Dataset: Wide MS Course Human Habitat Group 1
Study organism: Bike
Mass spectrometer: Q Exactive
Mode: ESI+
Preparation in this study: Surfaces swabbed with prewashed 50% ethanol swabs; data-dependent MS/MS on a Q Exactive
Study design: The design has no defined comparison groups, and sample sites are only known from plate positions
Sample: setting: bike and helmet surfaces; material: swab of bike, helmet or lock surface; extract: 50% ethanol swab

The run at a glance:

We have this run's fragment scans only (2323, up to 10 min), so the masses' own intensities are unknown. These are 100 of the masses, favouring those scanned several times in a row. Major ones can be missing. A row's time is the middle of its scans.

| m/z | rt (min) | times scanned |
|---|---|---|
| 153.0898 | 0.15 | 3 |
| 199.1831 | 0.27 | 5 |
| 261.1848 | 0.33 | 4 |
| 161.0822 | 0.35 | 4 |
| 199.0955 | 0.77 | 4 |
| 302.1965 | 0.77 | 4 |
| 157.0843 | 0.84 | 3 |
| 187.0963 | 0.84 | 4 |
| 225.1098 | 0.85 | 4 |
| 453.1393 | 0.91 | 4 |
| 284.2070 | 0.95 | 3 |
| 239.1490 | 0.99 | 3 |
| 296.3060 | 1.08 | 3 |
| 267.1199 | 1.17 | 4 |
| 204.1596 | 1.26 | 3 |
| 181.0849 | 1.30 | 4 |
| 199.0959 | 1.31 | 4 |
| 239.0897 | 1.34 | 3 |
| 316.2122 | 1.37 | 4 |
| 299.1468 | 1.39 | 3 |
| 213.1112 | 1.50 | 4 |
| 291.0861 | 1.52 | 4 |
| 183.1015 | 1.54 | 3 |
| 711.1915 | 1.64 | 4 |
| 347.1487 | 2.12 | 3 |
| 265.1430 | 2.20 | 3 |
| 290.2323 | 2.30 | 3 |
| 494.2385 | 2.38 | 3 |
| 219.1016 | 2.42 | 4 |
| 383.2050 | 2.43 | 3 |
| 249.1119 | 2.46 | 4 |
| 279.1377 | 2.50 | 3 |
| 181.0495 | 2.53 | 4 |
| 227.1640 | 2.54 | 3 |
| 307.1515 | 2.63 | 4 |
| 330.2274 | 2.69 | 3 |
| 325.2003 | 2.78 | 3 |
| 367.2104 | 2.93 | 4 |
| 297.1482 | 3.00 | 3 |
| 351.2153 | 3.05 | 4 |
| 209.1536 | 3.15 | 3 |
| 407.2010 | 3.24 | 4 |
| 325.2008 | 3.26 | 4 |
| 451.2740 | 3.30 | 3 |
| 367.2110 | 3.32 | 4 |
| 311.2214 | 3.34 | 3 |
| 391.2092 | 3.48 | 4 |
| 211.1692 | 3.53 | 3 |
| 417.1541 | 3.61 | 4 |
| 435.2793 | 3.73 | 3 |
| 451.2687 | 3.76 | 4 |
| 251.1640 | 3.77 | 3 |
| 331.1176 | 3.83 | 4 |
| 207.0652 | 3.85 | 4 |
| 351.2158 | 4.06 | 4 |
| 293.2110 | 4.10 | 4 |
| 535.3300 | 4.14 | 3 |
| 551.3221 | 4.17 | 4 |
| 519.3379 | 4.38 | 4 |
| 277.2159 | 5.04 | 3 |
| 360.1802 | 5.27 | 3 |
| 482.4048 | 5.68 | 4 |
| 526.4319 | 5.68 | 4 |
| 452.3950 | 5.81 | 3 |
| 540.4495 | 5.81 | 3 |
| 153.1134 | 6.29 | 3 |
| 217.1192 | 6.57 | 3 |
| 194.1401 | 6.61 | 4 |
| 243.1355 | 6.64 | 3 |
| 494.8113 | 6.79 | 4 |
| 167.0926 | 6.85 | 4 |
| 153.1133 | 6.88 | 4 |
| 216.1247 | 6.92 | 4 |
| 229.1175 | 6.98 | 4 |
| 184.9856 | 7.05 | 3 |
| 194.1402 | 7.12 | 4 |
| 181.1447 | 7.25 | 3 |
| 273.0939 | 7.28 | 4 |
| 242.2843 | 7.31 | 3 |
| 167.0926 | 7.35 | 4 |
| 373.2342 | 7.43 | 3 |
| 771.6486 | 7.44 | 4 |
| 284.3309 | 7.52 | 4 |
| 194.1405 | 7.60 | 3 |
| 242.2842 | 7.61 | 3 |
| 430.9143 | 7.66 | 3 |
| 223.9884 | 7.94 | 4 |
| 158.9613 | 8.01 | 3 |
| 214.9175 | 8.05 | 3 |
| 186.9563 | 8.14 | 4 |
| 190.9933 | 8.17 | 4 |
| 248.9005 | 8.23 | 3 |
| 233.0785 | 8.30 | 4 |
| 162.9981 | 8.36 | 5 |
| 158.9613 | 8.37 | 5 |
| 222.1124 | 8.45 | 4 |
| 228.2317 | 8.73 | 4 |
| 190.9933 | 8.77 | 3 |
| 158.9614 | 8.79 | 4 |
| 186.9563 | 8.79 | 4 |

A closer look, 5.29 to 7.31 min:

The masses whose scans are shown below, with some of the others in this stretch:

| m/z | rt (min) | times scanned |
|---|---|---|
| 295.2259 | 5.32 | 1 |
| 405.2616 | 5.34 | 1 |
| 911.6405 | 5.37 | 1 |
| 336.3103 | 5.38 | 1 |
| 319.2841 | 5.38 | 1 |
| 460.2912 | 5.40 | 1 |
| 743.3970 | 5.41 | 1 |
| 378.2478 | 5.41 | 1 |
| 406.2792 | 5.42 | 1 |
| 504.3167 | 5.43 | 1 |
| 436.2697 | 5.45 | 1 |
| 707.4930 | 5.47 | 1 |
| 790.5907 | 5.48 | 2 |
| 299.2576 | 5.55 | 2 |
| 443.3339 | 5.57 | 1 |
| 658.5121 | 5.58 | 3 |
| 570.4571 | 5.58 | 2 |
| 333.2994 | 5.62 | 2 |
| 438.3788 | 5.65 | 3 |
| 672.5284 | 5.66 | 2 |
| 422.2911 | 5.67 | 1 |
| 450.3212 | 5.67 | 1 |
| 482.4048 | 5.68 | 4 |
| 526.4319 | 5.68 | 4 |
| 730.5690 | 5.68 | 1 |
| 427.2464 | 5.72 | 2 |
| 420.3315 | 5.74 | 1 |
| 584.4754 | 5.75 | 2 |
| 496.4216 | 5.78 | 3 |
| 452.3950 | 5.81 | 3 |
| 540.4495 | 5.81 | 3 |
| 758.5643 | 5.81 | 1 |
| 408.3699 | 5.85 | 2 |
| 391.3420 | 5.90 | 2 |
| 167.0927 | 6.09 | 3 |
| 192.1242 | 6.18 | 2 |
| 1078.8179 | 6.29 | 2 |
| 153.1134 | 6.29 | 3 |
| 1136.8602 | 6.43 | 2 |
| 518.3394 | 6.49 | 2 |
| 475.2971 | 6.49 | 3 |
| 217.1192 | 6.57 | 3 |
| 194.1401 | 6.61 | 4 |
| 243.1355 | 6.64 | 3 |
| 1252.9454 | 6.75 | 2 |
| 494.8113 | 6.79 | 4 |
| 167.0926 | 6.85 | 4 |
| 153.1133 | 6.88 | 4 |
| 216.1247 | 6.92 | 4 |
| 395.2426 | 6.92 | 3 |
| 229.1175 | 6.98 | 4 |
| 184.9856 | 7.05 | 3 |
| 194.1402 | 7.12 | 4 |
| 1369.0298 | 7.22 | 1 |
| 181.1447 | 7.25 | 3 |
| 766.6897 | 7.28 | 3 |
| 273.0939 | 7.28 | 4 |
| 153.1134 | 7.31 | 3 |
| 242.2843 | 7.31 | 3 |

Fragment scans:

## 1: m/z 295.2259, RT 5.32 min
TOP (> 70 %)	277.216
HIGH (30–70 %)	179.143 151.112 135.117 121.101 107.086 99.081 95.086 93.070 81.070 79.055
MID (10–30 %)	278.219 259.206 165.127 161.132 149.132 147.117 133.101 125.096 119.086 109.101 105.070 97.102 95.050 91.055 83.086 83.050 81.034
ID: A weak lead: FA 18:3;O, C18H30O3, [M+H]+.
Peak assignments: 79.055: C6H7+; 81.034: C5H5O+; 81.070: C6H9+; 83.050: C5H7O+; 83.086: C6H11+; 91.055: C7H7+; 93.070: C7H9+; 95.050: C6H7O+; 95.086: C7H11+; 97.102: C7H13+; 99.081: C6H11O+; 105.070: C8H9+; 107.086: C8H11+; 109.101: C8H13+; 119.086: C9H11+; 133.101: C10H13+; 135.117: C10H15+; 147.117: C11H15+; 149.132: C11H17+; 151.112: C10H15O+; 161.132: C12H17+; 165.127: C11H17O+; 179.143: C12H19O+; 259.206: C18H27O+; 277.216: C18H29O2+

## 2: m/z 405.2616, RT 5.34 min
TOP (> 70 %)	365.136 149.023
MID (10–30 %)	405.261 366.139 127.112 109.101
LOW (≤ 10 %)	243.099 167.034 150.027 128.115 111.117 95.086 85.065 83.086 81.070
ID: Low-mass fragments fit 127.112 C8H15O+, 109.101 C8H13+. Formula: undetermined. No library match.

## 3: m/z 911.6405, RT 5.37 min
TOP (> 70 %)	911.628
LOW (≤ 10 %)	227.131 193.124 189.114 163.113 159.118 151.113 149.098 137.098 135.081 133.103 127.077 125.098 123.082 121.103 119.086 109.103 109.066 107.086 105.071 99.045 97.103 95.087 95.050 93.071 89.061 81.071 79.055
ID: Low-mass fragments fit 119.086 C9H11+, 107.086 C8H11+. Formula: undetermined. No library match.

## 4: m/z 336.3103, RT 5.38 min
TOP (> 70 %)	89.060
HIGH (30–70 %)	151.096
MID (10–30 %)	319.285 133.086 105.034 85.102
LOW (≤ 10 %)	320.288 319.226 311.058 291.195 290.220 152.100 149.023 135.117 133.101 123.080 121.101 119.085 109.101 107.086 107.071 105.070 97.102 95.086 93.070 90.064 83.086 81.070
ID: [M+NH4]+ of C18H38O4; a weak lead is Triethylene Glycol Monododecyl Ether, CCCCCCCCCCCCOCCOCCOCCO or something close to it. Likely class: Organooxygen compounds.
Peak assignments: 81.070: C6H9+; 85.102: C6H13+; 93.070: C7H9+; 95.086: C7H11+; 97.102: C7H13+; 107.071: C4H11O3+; 107.086: C8H11+; 109.101: C8H13+; 151.096: C6H15O4+; 319.285: C18H39O4+

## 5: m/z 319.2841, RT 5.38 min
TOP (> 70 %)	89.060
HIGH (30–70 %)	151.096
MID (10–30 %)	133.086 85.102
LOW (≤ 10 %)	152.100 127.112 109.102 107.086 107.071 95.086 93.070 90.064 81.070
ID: Appears at about the same time as scan 4, and the two masses fit one molecule, C18H38O4, as [M+NH4]+ there and [M+H]+ here. C18H38O4, [M+H]+: Triethylene Glycol Monododecyl Ether or an isomer (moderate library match). CCCCCCCCCCCCOCCOCCOCCO Chain, branch and double-bond positions are not determined.
Peak assignments: 85.102: C6H13+; 107.071: C4H11O3+; 151.096: C6H15O4+

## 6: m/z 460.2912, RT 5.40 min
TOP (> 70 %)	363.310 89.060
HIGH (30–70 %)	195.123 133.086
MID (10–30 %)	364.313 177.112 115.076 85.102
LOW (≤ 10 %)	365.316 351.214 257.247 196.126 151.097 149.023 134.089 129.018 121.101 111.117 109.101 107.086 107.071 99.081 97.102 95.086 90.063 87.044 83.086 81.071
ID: Low-mass fragments fit 151.097 C6H15O4+, 133.086 C6H13O3+, 115.076 C6H11O2+, 107.071 C4H11O3+, 89.060 C4H9O2+, 85.102 C6H13+. Formula: undetermined. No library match.

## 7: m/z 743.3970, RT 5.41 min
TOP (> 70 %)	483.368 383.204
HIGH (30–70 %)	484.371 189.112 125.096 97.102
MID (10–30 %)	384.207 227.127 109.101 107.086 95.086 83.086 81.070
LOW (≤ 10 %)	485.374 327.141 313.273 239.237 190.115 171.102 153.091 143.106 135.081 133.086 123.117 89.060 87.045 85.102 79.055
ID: Best ion formula, uncertain: C34H64O15P+.
Peak assignments: 79.055: C6H7+; 81.070: C6H9+; 83.086: C6H11+; 85.102: C6H13+; 89.060: C4H9O2+; 95.086: C7H11+; 97.102: C7H13+; 107.086: C8H11+; 109.101: C8H13+; 123.117: C9H15+; 133.086: C6H13O3+; 153.091: C9H13O2+; 171.102: C9H15O3+; 189.112: C9H17O4+; 227.127: C12H19O4+; 239.237: C16H31O+; 313.273: C19H37O3+; 483.368: C28H51O6+

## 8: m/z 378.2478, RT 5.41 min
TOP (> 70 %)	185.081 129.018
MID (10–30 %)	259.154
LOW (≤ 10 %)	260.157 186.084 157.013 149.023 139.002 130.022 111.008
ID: [M+NH4]+ of C18H32O7, probably Tributyl citrate, CCCCOC(=O)CC(O)(CC(=O)OCCCC)C(=O)OCCCC. Likely class: Carboxylic acids and derivatives.
Possible structures for C18H32O7 [M+NH4]+ (probability): Tributyl citrate, CCCCOC(=O)CC(O)(CC(=O)OCCCC)C(=O)OCCCC 0.70; tris(2-methylpropyl) 2-hydroxypropane-1,2,3-tricarboxylate, CC(C)COC(=O)CC(O)(CC(=O)OCC(C)C)C(=O)OCC(C)C 0.05; dibutyl 2-(1-butylperoxyethenyl)-2-hydroxybutanedioate, C=C(OOCCCC)C(O)(CC(=O)OCCCC)C(=O)OCCCC 0.03; something else 0.22
Peak assignments: 129.018: C5H5O4+; 149.023: C8H5O3+; 157.013: C6H5O5+; 185.081: C9H13O4+; 259.154: C13H23O5+

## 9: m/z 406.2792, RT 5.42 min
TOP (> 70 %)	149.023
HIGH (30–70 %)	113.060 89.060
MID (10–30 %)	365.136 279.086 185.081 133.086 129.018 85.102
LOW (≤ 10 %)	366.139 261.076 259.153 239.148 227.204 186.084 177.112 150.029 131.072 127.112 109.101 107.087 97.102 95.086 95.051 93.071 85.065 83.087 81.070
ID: Best ion formula, uncertain: C20H40NO7+. The call may need more than this one scan.
Peak assignments: 81.070: C6H9+; 85.065: C5H9O+; 85.102: C6H13+; 89.060: C4H9O2+; 95.086: C7H11+; 97.102: C7H13+; 109.101: C8H13+; 113.060: C6H9O2+; 127.112: C8H15O+; 129.018: C5H5O4+; 133.086: C6H13O3+; 149.023: C8H5O3+; 177.112: C8H17O4+; 185.081: C9H13O4+; 239.148: C10H23O6+; 259.153: C13H23O5+

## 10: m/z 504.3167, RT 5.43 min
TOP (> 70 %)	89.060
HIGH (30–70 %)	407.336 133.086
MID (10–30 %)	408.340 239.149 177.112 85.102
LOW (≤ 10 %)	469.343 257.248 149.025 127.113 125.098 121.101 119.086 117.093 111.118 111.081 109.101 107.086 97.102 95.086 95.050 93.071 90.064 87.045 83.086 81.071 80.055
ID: [M+NH4]+ of C22H46O9S; probably C12-alkyl-5-ethoxy-sulfate, CCCCCCCCCCCCOCCOCCOCCOCCOCCOS(=O)(=O)O or a near isomer.
Peak assignments: 81.071: C6H9+; 83.086: C6H11+; 85.102: C6H13+; 87.045: C4H7O2+; 89.060: C4H9O2+; 95.086: C7H11+; 97.102: C7H13+; 107.086: C8H11+; 109.101: C8H13+; 119.086: C9H11+; 133.086: C6H13O3+; 177.112: C8H17O4+; 239.149: C10H23O6+; 257.248: C16H33O2+; 407.336: C22H47O6+

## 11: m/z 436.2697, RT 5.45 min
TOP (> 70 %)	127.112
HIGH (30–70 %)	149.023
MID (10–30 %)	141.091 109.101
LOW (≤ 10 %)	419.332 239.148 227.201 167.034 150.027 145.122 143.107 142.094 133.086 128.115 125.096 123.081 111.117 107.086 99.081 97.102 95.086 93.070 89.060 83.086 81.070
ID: Best ion formula, uncertain: C24H38NO6+. Another ion of the same compound would help confirm this.
Peak assignments: 81.070: C6H9+; 95.086: C7H11+; 99.081: C6H11O+; 109.101: C8H13+; 127.112: C8H15O+; 141.091: C8H13O2+; 145.122: C8H17O2+; 149.023: C8H5O3+

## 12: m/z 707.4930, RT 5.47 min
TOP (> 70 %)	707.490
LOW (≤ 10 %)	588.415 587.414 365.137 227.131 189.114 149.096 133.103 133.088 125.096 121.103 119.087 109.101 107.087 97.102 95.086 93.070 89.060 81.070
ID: Likely formula C35H72O12 ([M+Na]+, ion C35H72NaO12+). Another ion of the same compound would help confirm this.
Peak assignments: 81.070: C6H9+; 89.060: C4H9O2+; 93.070: C7H9+; 95.086: C7H11+; 97.102: C7H13+; 109.101: C8H13+; 149.096: C10H13O+; 707.490: precursor

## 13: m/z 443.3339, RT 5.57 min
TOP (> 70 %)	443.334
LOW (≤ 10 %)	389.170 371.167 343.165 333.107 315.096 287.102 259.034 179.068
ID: Ion formula C23H48NaO6+; adduct and structure open. Another ion of the same compound would help confirm this.

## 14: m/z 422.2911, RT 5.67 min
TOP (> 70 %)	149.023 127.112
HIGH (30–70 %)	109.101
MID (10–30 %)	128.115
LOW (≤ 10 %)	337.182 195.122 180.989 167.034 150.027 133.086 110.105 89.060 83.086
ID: Best ion formula, uncertain: C24H40NO5+.
Peak assignments: 109.101: C8H13+; 127.112: C8H15O+; 149.023: C8H5O3+; 167.034: C8H7O4+

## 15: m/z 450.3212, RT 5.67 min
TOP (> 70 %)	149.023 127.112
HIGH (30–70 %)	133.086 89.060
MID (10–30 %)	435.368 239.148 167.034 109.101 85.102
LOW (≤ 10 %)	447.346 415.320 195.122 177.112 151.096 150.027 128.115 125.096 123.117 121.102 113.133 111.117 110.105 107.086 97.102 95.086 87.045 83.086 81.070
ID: Likely formula C26H40O5 ([M+NH4]+, ion C26H44NO5+).
Peak assignments: 81.070: C6H9+; 83.086: C6H11+; 85.102: C6H13+; 95.086: C7H11+; 97.102: C7H13+; 109.101: C8H13+; 111.117: C8H15+; 127.112: C8H15O+; 149.023: C8H5O3+; 167.034: C8H7O4+

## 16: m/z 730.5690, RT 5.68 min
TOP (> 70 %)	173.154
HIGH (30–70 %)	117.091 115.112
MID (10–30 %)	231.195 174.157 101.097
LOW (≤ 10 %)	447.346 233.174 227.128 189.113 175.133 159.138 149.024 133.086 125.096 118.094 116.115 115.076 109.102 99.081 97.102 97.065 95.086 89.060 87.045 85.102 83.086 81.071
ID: Likely formula C37H76O12 ([M+NH4]+, ion C37H80NO12+). Likely class: Organooxygen compounds.
Possible structures for C37H76O12 [M+NH4]+ (probability): CCCCOCC(C)OCC(C)OCC(C)OCC(C)OCC(C)OCC(C)OCC(C)OCC(C)OCC(C)OCC(C)OCC(C)O 0.38; CCCCOC(C)COC(C)COC(C)COC(C)COC(C)COC(C)COC(C)COC(C)COC(C)COC(C)COC(C)CO 0.13; CCCCOCCCOCCCOCCCOCCCOCCCOCCCOCCCOCCCOCCCOCCCOCCCO 0.03; something else 0.46
Peak assignments: 87.045: C4H7O2+; 89.060: C4H9O2+; 97.102: C7H13+; 101.097: C6H13O+; 115.076: C6H11O2+; 115.112: C7H15O+; 117.091: C6H13O2+; 133.086: C6H13O3+; 173.154: C10H21O2+; 175.133: C9H19O3+; 231.195: C13H27O3+; 233.174: C12H25O4+

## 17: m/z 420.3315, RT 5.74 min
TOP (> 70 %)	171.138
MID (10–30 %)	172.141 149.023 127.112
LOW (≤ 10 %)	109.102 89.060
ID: Likely formula C22H42O6 ([M+NH4]+, ion C22H46NO6+).
Possible structures for C22H42O6 [M+NH4]+ (probability): 2-[2-(2-octanoyloxyethoxy)ethoxy]ethyl octanoate, CCCCCCCC(=O)OCCOCCOCCOC(=O)CCCCCCC 0.18; Triethylene glycol bis(2-ethylhexanoate), CCCCC(CC)C(=O)OCCOCCOCCOC(=O)C(CC)CCCC 0.05; Span 40, CCCCCCCCCCCCCCCC(=O)OCC(O)C1OCC(O)C1O 0.04; something else 0.73
Peak assignments: 127.112: C8H15O+; 171.138: C10H19O2+

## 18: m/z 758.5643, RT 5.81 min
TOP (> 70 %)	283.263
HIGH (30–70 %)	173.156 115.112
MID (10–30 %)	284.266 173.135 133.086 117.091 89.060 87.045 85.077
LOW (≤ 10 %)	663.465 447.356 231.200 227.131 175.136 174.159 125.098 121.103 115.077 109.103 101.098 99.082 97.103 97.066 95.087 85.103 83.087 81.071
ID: [M+NH4]+ of C38H76O13; a weak lead is CCCCCCCCCCCCCCCC(=O)OCCOCCOCCOCCOCCOCCOCCOCCOCCOCCOCCO or something close to it. A better scan would help confirm this.
Peak assignments: 87.045: C4H7O2+; 89.060: C4H9O2+; 115.112: C7H15O+; 117.091: C6H13O2+; 133.086: C6H13O3+; 283.263: C18H35O2+

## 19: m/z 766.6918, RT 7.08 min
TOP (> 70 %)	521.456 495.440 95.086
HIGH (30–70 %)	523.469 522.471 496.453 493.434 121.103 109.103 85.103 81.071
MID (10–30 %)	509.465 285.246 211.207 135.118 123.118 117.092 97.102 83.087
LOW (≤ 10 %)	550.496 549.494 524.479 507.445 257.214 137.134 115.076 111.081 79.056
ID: [M+NH4]+ of TG 44:1, C47H88O6 (rule-based lipid annotation).
Peak assignments: 95.086: C7H11+; 97.102: C7H13+; 111.081: C7H11O+; 115.076: C6H11O2+; 285.246: C20H31N+•; 495.440: C31H59O4+; 521.456: C33H61O4+

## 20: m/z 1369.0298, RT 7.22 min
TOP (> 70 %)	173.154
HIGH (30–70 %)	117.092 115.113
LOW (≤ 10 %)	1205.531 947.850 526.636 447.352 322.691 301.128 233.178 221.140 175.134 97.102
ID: Low-mass fragments fit 173.154 C10H21O2+, 117.092 C6H13O2+. Formula: undetermined. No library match.

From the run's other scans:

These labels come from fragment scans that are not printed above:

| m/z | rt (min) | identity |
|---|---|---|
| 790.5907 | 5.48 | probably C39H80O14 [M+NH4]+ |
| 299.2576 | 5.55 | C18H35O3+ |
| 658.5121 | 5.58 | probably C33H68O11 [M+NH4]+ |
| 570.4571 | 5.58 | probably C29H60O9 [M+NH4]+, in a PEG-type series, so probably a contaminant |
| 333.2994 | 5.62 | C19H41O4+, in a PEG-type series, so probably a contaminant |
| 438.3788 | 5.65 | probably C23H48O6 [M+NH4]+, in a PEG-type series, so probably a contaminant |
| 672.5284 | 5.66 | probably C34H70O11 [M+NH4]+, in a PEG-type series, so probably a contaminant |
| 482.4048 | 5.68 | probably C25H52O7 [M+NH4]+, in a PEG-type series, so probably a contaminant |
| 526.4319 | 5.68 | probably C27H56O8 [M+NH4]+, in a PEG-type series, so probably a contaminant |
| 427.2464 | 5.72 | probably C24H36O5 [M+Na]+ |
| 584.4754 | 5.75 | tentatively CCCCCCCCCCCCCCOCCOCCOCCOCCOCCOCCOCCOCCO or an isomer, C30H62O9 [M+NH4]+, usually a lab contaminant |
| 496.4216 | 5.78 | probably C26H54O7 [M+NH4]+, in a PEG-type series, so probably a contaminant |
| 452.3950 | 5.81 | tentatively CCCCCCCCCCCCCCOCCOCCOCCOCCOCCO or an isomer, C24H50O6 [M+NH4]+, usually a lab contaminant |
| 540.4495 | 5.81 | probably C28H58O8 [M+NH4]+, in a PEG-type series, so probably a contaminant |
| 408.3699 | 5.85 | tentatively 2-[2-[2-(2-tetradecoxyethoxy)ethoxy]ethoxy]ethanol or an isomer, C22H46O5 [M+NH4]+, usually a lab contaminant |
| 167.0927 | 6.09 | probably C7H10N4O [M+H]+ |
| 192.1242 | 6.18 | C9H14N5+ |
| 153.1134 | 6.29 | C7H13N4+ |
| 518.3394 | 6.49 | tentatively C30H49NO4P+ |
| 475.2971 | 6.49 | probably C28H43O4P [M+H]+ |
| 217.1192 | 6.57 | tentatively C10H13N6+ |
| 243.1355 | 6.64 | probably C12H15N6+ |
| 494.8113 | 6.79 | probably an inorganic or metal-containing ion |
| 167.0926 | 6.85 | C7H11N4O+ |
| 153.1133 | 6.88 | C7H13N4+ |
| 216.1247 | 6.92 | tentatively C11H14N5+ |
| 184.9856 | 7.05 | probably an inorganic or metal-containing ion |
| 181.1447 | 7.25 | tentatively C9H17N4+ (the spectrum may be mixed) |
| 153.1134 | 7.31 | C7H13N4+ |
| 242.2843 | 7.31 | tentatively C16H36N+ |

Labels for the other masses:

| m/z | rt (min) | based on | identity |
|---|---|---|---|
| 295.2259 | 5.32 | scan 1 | tentatively FA 18:3;O, C18H30O3 [M+H]+ |
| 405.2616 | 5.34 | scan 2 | unknown |
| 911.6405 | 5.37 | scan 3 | unknown |
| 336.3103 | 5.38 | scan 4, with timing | probably [M+NH4]+ of the molecule that gives 319.2841 (tentatively Triethylene Glycol Monododecyl Ether or an isomer), usually a lab contaminant |
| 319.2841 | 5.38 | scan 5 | tentatively Triethylene Glycol Monododecyl Ether or an isomer, C18H38O4 [M+H]+, usually a lab contaminant |
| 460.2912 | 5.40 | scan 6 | unknown |
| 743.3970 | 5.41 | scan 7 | tentatively C34H64O15P+ |
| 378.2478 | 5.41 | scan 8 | likely Tributyl citrate, C18H32O7 [M+NH4]+, usually a lab contaminant |
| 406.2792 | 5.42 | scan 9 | tentatively C20H40NO7+ |
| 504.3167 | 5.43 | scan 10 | likely C12-alkyl-5-ethoxy-sulfate or an isomer, C22H46O9S [M+NH4]+, usually a lab contaminant |
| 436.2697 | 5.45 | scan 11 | tentatively C24H38NO6+ |
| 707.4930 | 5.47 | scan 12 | probably C35H72O12 [M+Na]+ |
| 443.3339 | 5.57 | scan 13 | probably C23H48NaO6+ |
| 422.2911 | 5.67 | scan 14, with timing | probably [M+NH4]+ of the molecule that gives 427.2464 (C24H36O5) |
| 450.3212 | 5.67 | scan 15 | probably C26H40O5 [M+NH4]+ |
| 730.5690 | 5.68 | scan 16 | probably C37H76O12 [M+NH4]+ |
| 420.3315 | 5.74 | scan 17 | probably C22H42O6 [M+NH4]+ |
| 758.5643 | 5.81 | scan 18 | tentatively CCCCCCCCCCCCCCCC(=O)OCCOCCOCCOCCOCCOCCOCCOCCOCCOCCOCCO or an isomer, C38H76O13 [M+NH4]+, usually a lab contaminant |
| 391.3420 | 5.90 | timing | probably [M+H]+ of the molecule that gives 408.3699 (C22H46O5), usually a lab contaminant |
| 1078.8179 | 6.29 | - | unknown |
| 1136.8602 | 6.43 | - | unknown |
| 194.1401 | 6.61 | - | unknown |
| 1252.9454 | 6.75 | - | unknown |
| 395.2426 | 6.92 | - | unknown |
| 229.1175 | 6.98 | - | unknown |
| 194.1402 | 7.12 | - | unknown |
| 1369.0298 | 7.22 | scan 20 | unknown |
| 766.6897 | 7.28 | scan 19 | TG 44:1, C47H88O6 [M+NH4]+ |
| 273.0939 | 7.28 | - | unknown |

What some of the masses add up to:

- At 5.38 min, 2 masses probably come from one molecule, tentatively Triethylene Glycol Monododecyl Ether or an isomer (C18H38O4), usually a lab contaminant: 319.2841 [M+H]+ and 336.3103 [M+NH4]+.
- At 5.72 min, 2 masses probably come from one molecule, C24H36O5: 427.2464 [M+Na]+ and 422.2911 [M+NH4]+.
- At 5.85 min, 2 masses probably come from one molecule, tentatively 2-[2-[2-(2-tetradecoxyethoxy)ethoxy]ethoxy]ethanol or an isomer (C22H46O5), usually a lab contaminant: 408.3699 [M+NH4]+ and 391.3420 [M+H]+.